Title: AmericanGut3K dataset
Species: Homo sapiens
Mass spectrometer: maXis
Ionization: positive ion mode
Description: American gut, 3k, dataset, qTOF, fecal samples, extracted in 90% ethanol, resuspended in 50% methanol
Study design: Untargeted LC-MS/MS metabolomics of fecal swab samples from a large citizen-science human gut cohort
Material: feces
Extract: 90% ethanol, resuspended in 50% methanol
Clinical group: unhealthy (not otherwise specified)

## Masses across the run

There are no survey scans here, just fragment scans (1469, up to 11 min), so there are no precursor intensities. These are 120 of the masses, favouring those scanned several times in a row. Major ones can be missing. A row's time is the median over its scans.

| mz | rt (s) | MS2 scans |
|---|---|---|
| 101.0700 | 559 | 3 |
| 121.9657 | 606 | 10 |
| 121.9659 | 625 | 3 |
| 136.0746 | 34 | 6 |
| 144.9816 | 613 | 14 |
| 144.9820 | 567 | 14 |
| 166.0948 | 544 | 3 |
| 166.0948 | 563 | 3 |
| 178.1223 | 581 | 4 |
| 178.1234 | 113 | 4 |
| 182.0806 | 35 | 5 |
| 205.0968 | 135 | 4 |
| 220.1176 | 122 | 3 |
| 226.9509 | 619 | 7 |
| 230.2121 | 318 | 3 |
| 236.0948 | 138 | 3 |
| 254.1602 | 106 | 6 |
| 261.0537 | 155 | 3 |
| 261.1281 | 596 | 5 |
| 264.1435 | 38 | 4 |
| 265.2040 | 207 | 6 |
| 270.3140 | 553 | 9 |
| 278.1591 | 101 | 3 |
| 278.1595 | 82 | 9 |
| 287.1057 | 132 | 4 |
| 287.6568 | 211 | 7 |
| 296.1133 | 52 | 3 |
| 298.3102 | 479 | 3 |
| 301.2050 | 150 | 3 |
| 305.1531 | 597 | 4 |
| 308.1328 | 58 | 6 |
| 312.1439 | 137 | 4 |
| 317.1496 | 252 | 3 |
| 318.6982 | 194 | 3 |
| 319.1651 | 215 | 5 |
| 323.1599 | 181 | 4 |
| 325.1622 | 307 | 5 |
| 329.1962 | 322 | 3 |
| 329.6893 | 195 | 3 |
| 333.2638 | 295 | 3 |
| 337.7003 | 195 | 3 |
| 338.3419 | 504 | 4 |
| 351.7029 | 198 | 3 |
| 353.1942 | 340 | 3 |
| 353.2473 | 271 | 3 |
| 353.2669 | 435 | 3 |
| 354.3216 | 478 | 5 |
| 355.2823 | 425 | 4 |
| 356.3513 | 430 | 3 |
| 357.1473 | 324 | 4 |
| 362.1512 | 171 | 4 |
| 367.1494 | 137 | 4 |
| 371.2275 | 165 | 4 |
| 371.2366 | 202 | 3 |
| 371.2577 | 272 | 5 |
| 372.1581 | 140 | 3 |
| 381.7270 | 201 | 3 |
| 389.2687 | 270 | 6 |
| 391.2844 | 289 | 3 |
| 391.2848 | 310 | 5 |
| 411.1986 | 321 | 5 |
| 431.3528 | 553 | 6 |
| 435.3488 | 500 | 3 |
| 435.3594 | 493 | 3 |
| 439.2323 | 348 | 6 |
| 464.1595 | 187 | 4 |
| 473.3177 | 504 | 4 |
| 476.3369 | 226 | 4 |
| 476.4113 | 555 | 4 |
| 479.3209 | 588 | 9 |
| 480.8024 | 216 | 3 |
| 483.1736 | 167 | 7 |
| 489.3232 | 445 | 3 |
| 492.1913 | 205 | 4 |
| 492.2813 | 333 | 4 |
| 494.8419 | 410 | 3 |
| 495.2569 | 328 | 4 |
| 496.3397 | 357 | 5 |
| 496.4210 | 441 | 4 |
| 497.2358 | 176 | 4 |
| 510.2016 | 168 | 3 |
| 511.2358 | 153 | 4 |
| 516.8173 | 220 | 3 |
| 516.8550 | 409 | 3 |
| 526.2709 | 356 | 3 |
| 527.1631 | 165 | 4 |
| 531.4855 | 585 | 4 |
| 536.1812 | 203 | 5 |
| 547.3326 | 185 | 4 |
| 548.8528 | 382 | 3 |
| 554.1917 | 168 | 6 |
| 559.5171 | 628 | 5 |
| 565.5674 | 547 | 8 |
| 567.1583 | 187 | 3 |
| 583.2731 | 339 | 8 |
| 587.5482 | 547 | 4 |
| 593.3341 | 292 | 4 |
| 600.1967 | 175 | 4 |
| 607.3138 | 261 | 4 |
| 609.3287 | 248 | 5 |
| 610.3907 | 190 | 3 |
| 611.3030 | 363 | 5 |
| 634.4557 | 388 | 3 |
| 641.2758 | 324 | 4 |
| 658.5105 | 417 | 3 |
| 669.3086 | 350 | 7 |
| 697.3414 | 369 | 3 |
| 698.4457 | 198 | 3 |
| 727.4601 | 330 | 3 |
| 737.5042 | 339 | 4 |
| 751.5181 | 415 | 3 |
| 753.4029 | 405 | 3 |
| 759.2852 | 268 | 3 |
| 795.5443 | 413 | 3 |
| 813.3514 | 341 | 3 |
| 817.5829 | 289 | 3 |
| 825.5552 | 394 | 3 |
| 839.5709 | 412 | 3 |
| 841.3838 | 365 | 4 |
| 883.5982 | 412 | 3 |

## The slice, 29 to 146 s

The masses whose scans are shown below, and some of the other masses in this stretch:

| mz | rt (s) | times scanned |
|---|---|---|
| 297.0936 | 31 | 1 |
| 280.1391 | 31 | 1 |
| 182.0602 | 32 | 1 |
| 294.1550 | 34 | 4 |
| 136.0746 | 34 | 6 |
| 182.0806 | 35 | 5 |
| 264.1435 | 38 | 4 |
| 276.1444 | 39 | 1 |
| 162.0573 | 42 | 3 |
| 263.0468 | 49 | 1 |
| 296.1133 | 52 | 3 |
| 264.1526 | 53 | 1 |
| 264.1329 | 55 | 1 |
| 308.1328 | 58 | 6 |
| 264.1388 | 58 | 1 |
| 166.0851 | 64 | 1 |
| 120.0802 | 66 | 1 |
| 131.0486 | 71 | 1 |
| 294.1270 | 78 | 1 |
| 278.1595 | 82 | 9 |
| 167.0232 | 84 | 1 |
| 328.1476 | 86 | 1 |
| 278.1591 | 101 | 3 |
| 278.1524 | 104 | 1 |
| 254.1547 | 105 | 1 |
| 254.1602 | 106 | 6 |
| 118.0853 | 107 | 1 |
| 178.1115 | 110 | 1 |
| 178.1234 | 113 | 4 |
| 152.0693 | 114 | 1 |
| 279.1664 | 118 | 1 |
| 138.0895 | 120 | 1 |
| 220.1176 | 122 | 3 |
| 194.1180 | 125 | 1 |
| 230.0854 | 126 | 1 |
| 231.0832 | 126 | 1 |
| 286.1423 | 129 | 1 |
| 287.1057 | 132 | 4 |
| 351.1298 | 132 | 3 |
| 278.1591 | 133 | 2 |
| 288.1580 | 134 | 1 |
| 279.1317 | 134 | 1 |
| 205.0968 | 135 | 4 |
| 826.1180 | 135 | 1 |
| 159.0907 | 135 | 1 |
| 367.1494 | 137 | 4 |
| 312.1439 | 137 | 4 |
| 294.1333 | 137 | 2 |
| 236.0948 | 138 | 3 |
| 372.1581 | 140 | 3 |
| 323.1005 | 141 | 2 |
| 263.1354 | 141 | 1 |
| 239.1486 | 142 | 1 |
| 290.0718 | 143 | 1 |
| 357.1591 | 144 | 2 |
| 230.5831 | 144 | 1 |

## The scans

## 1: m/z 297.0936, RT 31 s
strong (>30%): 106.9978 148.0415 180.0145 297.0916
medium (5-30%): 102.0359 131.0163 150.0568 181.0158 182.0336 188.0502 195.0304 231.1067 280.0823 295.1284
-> Likely Penicillamine disulfide, CC(C)(SSC(C)(C)C(N)C(=O)O)C(N)C(=O)O (C10H20N2O4S2, [M+H]+). Likely class: Carboxylic acids and derivatives.
Structure candidates for C10H20N2O4S2 [M+H]+, most likely first:
- 87% Penicillamine disulfide, CC(C)(SSC(C)(C)C(N)C(=O)O)C(N)C(=O)O
- 13% not listed
Fragment ions:
- 297.0916 = C10H21N2O4S2+ precursor
- 180.0145 = C5H10NO2S2+ (*SSC(C)(C)C(N)C(=O)O)
- 148.0415 = C5H10NO2S+ (*SC(C)(C)C(N)C(=O)O)
- 131.0163 = C5H7O2S+
- 106.9978 = C3H7S2+

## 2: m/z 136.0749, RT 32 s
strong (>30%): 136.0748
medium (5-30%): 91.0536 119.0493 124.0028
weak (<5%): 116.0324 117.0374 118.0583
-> Ion formula probably C8H10NO+. May be an in-source fragment.
Fragment ions:
- 136.0748 = C8H10NO+ precursor
- 119.0493 = C8H7O+ loss of NH3
- 91.0536 = C7H7+ loss of CH3NO

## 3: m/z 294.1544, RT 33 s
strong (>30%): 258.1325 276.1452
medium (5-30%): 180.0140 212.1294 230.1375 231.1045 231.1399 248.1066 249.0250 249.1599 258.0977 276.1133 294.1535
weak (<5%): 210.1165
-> Ion C12H24NO7+, likely [M+H]+ of C12H23NO7; structure open.
Fragment ions:
- 294.1535 = C12H24NO7+ precursor
- 276.1452 = C12H22NO6+ loss of H2O
- 258.1325 = C12H20NO5+ loss of 2 H2O
- 230.1375 = C11H20NO4+ loss of CH2O2 + H2O
- 180.0140 = C4H6NO7+

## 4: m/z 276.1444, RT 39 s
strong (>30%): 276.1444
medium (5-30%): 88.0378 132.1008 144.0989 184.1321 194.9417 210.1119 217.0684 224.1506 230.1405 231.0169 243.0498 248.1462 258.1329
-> Composition C12H22NO6+; not identified further. A better scan would help confirm this.

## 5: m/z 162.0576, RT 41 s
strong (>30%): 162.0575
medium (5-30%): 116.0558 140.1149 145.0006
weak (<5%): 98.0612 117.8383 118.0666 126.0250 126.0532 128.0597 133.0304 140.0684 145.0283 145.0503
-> Ion formula probably C6H12NO2S+. A better scan would help confirm this.

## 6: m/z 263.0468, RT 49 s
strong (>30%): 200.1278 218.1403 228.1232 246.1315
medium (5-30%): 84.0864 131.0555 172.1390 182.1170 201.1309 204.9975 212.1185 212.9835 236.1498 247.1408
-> Unknown.

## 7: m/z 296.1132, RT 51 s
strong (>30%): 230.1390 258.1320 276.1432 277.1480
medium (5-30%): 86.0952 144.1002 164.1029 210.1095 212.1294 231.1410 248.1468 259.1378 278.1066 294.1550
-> Fragments with one fitting formula: 86.0952 C5H12N+.

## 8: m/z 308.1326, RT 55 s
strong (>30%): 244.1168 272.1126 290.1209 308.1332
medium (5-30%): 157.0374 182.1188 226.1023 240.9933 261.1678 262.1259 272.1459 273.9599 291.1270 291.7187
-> Ion C12H22NO8+, likely [M+H]+ of C12H21NO8; structure open. Likely class: Carboxylic acids and derivatives. A better scan would help confirm this.
Fragment ions:
- 308.1332 = C12H22NO8+ precursor
- 290.1209 = C12H20NO7+ loss of H2O
- 272.1126 = C12H18NO6+ loss of 2 H2O
- 244.1168 = C11H18NO5+ loss of CH2O2 + H2O

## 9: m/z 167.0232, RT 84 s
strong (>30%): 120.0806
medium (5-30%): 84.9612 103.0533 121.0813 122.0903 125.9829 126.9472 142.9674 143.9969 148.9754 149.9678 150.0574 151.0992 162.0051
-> Fragments with one fitting formula: 103.0533 C8H7+.

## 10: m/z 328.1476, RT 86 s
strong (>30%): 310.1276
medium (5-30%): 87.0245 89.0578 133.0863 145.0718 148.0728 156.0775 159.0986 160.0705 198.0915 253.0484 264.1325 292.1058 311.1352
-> Losses from the precursor: CH2O2 + H2O to 264.1325. Fragments with one fitting formula: 133.0863 C6H13O3+. Commonly read as 133.0863 (polyethylene glycol unit), though other structures fit.

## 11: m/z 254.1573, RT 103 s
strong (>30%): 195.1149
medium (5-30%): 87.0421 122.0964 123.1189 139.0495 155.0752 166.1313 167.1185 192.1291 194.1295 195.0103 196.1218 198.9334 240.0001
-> Fragments with one fitting formula: 122.0964 C8H12N+.

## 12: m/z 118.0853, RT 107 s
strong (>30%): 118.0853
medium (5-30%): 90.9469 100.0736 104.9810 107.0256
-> Ion formula probably C5H12NO2+. A better scan would help confirm this.

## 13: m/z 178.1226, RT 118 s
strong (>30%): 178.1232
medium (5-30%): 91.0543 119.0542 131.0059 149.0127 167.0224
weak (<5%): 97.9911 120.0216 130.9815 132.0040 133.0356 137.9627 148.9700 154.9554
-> Ion formula probably C11H16NO+.

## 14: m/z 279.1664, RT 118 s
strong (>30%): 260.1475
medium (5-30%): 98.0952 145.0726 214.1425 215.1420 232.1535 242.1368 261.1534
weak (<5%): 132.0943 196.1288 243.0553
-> Formula candidates: C10H23N4O5+ 0.72. If right, neutral C10H22N4O5, [M+H]+. If C10H23N4O5+: fragments: 196.1288 C6H18N3O4+, 145.0726 C4H9N4O2+, 98.0952 C6H12N+.

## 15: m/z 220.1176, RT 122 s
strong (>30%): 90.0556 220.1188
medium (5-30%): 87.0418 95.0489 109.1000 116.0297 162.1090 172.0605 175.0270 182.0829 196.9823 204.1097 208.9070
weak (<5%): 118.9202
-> Ion C9H18NO5+, likely [M+H]+ of C9H17NO5; structure open.
Structure candidates for C9H17NO5 [M+H]+, most likely first:
- 39% pantothenic acid, CC(C)(CO)C(O)C(=O)NCCC(=O)O
- 61% not listed
Fragment ions:
- 220.1188 = C9H18NO5+ precursor
- 172.0605 = C7H10NO4+
- 109.1000 = C8H13+
- 95.0489 = C6H7O+
- 90.0556 = C3H8NO2+

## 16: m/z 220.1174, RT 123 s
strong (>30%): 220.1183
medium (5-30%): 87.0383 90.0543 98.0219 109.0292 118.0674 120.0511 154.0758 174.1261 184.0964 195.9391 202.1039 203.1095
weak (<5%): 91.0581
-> Ion C9H18NO5+, likely [M+H]+ of C9H17NO5; structure open.

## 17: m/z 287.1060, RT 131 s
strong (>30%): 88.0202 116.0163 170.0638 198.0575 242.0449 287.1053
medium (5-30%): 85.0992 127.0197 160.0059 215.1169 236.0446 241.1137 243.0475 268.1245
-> Not annotated.

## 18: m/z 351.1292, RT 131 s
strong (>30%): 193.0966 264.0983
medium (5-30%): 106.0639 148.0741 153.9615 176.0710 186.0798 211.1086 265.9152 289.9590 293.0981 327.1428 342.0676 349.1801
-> Formula candidates: C15H19N4O6+ 0.12.

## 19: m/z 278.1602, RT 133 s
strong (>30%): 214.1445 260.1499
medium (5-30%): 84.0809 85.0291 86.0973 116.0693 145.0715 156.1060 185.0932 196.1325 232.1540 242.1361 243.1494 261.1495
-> Losses from the precursor: H2O to 260.1499, CH2O2 to 232.1540, CH2O2 + H2O to 214.1445. Formula candidates: C12H24NO6+ 0.91. If right, neutral C12H23NO6, [M+H]+. If C12H24NO6+: fragments: 260.1499 C12H22NO5+, 232.1540 C11H22NO4+, 214.1445 C11H20NO3+, 196.1325 C11H18NO2+, 85.0291 C4H5O2+, 84.0809 C5H10N+.

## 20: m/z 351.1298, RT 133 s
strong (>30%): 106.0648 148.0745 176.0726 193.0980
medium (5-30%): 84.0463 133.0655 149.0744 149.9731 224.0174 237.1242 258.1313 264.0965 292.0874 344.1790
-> Fragments with one fitting formula: 106.0648 C7H8N+.

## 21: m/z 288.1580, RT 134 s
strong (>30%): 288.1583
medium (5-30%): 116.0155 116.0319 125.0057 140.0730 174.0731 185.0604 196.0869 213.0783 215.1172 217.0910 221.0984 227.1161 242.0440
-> No annotation.

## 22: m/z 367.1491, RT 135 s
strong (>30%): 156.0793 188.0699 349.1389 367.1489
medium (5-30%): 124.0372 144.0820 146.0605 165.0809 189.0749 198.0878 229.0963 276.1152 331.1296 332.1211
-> Likely 1-beta-D-Glucopyranosyl-L-tryptophan, NC(Cc1cn(C2OC(CO)C(O)C(O)C2O)c2ccccc12)C(=O)O or a close isomer (C17H22N2O7, [M+H]+). A better scan would help confirm this.
Structure candidates for C17H22N2O7 [M+H]+, most likely first:
- 10% 1-beta-D-Glucopyranosyl-L-tryptophan, NC(Cc1cn(C2OC(CO)C(O)C(O)C2O)c2ccccc12)C(=O)O
- 9% Tryptophan 2-C-mannoside, NC(Cc1c(C2OC(CO)C(O)C(O)C2O)[nH]c2ccccc12)C(=O)O
- 81% not listed
Fragment ions:
- 367.1489 = C17H23N2O7+ precursor
- 349.1389 = C17H21N2O6+ loss of H2O
- 331.1296 = C17H19N2O5+ loss of 2 H2O
- 229.0963 = C13H13N2O2+
- 198.0878 = C10H14O4+•
- 188.0699 = C11H10NO2+
- 146.0605 = C9H8NO+

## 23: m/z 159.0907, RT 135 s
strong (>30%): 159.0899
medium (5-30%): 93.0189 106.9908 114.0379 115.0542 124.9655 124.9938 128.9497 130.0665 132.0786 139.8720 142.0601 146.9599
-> Ion formula probably C10H11N2+. A better scan would help confirm this.

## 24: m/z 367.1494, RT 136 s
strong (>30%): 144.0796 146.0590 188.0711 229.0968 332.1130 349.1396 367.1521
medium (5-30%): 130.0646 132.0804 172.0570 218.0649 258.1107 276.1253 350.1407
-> Losses from the precursor: H2O to 349.1396, H2O + NH3 to 332.1130. Formula candidates: C17H23N2O7+ 0.83. If right, neutral C17H22N2O7, [M+H]+. If C17H23N2O7+: assigned product ions: 349.1396 C17H21N2O6+, 332.1130 C17H18NO6+, 258.1107 C15H16NO3+, 229.0968 C13H13N2O2+, 218.0649 C8H12NO6+, 188.0711 C11H10NO2+, 146.0590 C9H8NO+, 144.0796 C10H10N+, 132.0804 C9H10N+, 130.0646 C9H8N+.

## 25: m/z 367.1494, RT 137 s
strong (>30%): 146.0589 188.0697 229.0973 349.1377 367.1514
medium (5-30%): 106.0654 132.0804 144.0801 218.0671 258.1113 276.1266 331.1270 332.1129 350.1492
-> Likely 1-beta-D-Glucopyranosyl-L-tryptophan, NC(Cc1cn(C2OC(CO)C(O)C(O)C2O)c2ccccc12)C(=O)O or a close isomer (C17H22N2O7, [M+H]+).
Fragment ions:
- 367.1514 = C17H23N2O7+ precursor
- 349.1377 = C17H21N2O6+ loss of H2O
- 332.1129 = C17H18NO6+ loss of H2O + NH3
- 331.1270 = C17H19N2O5+ loss of 2 H2O
- 258.1113 = C15H16NO3+
- 229.0973 = C13H13N2O2+
- 218.0671 = C11H10N2O3+•
- 188.0697 = C11H10NO2+
- 146.0589 = C9H8NO+
- 144.0801 = C10H10N+
- 132.0804 = C9H10N+
- 106.0654 = C7H8N+

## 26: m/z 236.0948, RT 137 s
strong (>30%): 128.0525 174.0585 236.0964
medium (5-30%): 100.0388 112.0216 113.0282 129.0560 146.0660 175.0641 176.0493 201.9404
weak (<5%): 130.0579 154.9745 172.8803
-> Formula candidates: C9H18NO4S+ 0.74. If C9H18NO4S+: assigned product ions: 174.0585 C7H12NO2S+, 128.0525 C6H10NS+, 112.0216 C5H6NS+, 100.0388 C4H6NO2+.

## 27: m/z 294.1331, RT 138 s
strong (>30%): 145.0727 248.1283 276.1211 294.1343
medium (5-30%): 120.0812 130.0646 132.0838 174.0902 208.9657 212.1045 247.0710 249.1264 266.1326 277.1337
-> Ion C15H20NO5+, likely [M+H]+ of C15H19NO5; structure open.
Fragment ions:
- 294.1343 = C15H20NO5+ precursor
- 276.1211 = C15H18NO4+ loss of H2O
- 248.1283 = C14H18NO3+ loss of CH2O2
- 212.1045 = C11H16O4+•
- 174.0902 = C11H12NO+
- 130.0646 = C9H8N+
- 120.0812 = C8H10N+

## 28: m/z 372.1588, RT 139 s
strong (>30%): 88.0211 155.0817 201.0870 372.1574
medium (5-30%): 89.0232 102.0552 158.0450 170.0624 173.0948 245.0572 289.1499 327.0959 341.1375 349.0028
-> Fragments with one fitting formula: 102.0552 C4H8NO2+.

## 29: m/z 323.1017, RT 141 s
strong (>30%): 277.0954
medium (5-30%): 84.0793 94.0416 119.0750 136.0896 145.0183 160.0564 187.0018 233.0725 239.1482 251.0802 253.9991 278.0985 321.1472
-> [M+H]+ of C11H19N2O7P; best candidate, uncertain: CC(C)(C)c1onc(OCP(=O)(O)O)c1CC(N)C(=O)O. A better scan would help confirm this.
Structure candidates for C11H19N2O7P [M+H]+, most likely first:
- 54% CC(C)(C)c1onc(OCP(=O)(O)O)c1CC(N)C(=O)O
- 46% not listed
Fragment ions:
- 277.0954 = C10H18N2O5P+ loss of CH2O2
- 251.0802 = C8H16N2O5P+ loss of C3H4O2

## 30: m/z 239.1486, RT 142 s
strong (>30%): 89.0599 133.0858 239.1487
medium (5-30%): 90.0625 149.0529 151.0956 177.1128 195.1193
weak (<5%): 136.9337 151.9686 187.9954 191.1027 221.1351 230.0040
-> Likely pentaethylene glycol, OCCOCCOCCOCCOCCO (C10H22O6, [M+H]+). A better scan would help confirm this.
Structure candidates for C10H22O6 [M+H]+, most likely first:
- 86% pentaethylene glycol, OCCOCCOCCOCCOCCO
- 14% not listed
Fragment ions:
- 239.1487 = C10H23O6+ precursor
- 177.1128 = C8H17O4+ (*CCOCCOCCOCCO)
- 151.0956 = C6H15O4+ (*OCCOCCOCCO)
- 133.0858 = C6H13O3+ (*CCOCCOCCO)
- 89.0599 = C4H9O2+ (*CCOCCO)

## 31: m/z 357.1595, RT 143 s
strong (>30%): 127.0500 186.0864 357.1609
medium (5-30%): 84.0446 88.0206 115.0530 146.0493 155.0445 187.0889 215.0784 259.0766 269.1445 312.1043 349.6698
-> Ion formula probably C23H21N2O2+. Some main peaks are unassigned, so the spectrum may be mixed.

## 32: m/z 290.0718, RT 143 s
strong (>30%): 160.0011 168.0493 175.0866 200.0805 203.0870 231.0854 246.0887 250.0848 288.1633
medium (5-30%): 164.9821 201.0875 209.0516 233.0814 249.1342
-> Unknown.

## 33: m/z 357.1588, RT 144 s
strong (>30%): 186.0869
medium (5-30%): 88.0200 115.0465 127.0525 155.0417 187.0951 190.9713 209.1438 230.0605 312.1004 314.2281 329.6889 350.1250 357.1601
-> Losses from the precursor: C2H7N to 312.1004.

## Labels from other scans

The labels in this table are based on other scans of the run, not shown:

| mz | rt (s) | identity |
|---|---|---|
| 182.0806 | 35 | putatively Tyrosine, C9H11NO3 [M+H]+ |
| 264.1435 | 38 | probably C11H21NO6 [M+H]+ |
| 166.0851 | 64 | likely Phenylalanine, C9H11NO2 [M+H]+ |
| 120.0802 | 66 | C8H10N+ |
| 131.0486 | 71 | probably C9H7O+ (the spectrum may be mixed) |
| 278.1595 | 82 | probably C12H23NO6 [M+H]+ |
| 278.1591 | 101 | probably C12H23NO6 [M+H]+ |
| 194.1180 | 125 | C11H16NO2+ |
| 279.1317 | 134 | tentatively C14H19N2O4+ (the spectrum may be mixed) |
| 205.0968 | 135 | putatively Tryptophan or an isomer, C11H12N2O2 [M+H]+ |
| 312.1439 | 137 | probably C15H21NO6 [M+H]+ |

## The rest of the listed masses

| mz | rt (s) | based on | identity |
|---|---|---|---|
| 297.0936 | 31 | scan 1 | likely Penicillamine disulfide, C10H20N2O4S2 [M+H]+ |
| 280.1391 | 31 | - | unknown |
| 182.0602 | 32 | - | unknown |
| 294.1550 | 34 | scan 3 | probably C12H23NO7 [M+H]+ |
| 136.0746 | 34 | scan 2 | tentatively C8H10NO+ |
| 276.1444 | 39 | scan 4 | probably C12H22NO6+ |
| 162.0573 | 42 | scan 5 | tentatively C6H12NO2S+ |
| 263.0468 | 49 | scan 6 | unknown |
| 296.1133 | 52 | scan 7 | unknown |
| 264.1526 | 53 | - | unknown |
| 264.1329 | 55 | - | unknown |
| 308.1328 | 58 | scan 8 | probably C12H21NO8 [M+H]+ |
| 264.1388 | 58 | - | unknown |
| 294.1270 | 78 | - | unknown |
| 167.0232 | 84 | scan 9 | unknown |
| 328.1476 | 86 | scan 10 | unknown |
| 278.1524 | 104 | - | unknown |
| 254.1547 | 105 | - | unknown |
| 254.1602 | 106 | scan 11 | unknown |
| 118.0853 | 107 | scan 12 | tentatively C5H12NO2+ |
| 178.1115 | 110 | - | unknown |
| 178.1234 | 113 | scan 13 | tentatively C11H16NO+ |
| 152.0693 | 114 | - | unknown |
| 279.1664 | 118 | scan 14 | unknown |
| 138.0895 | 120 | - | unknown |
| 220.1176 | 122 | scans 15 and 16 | probably C9H17NO5 [M+H]+ |
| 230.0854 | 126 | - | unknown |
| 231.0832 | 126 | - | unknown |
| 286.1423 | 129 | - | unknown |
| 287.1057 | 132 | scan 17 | unknown |
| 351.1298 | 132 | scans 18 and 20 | unknown |
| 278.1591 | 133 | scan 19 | unknown |
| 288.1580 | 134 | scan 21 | unknown |
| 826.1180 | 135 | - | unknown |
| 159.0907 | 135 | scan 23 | tentatively C10H11N2+ |
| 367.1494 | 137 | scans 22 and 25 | likely 1-beta-D-Glucopyranosyl-L-tryptophan or an isomer, C17H22N2O7 [M+H]+ |
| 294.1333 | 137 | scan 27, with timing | probably [M+H-H2O]+ of the molecule that gives 312.1439 (C15H21NO6) |
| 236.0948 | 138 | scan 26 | unknown |
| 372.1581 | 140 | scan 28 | unknown |
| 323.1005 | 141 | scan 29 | tentatively CC(C)(C)c1onc(OCP(=O)(O)O)c1CC(N)C(=O)O, C11H19N2O7P [M+H]+ |
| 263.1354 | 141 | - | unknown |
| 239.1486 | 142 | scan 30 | likely pentaethylene glycol, C10H22O6 [M+H]+, usually a lab contaminant |
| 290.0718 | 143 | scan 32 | unknown |
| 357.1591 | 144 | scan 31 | tentatively C23H21N2O2+ (the spectrum may be mixed) |
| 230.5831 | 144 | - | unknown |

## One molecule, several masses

- At 137 s, 2 masses probably come from one molecule, C15H21NO6: 312.1439 [M+H]+ and 294.1333 [M+H-H2O]+.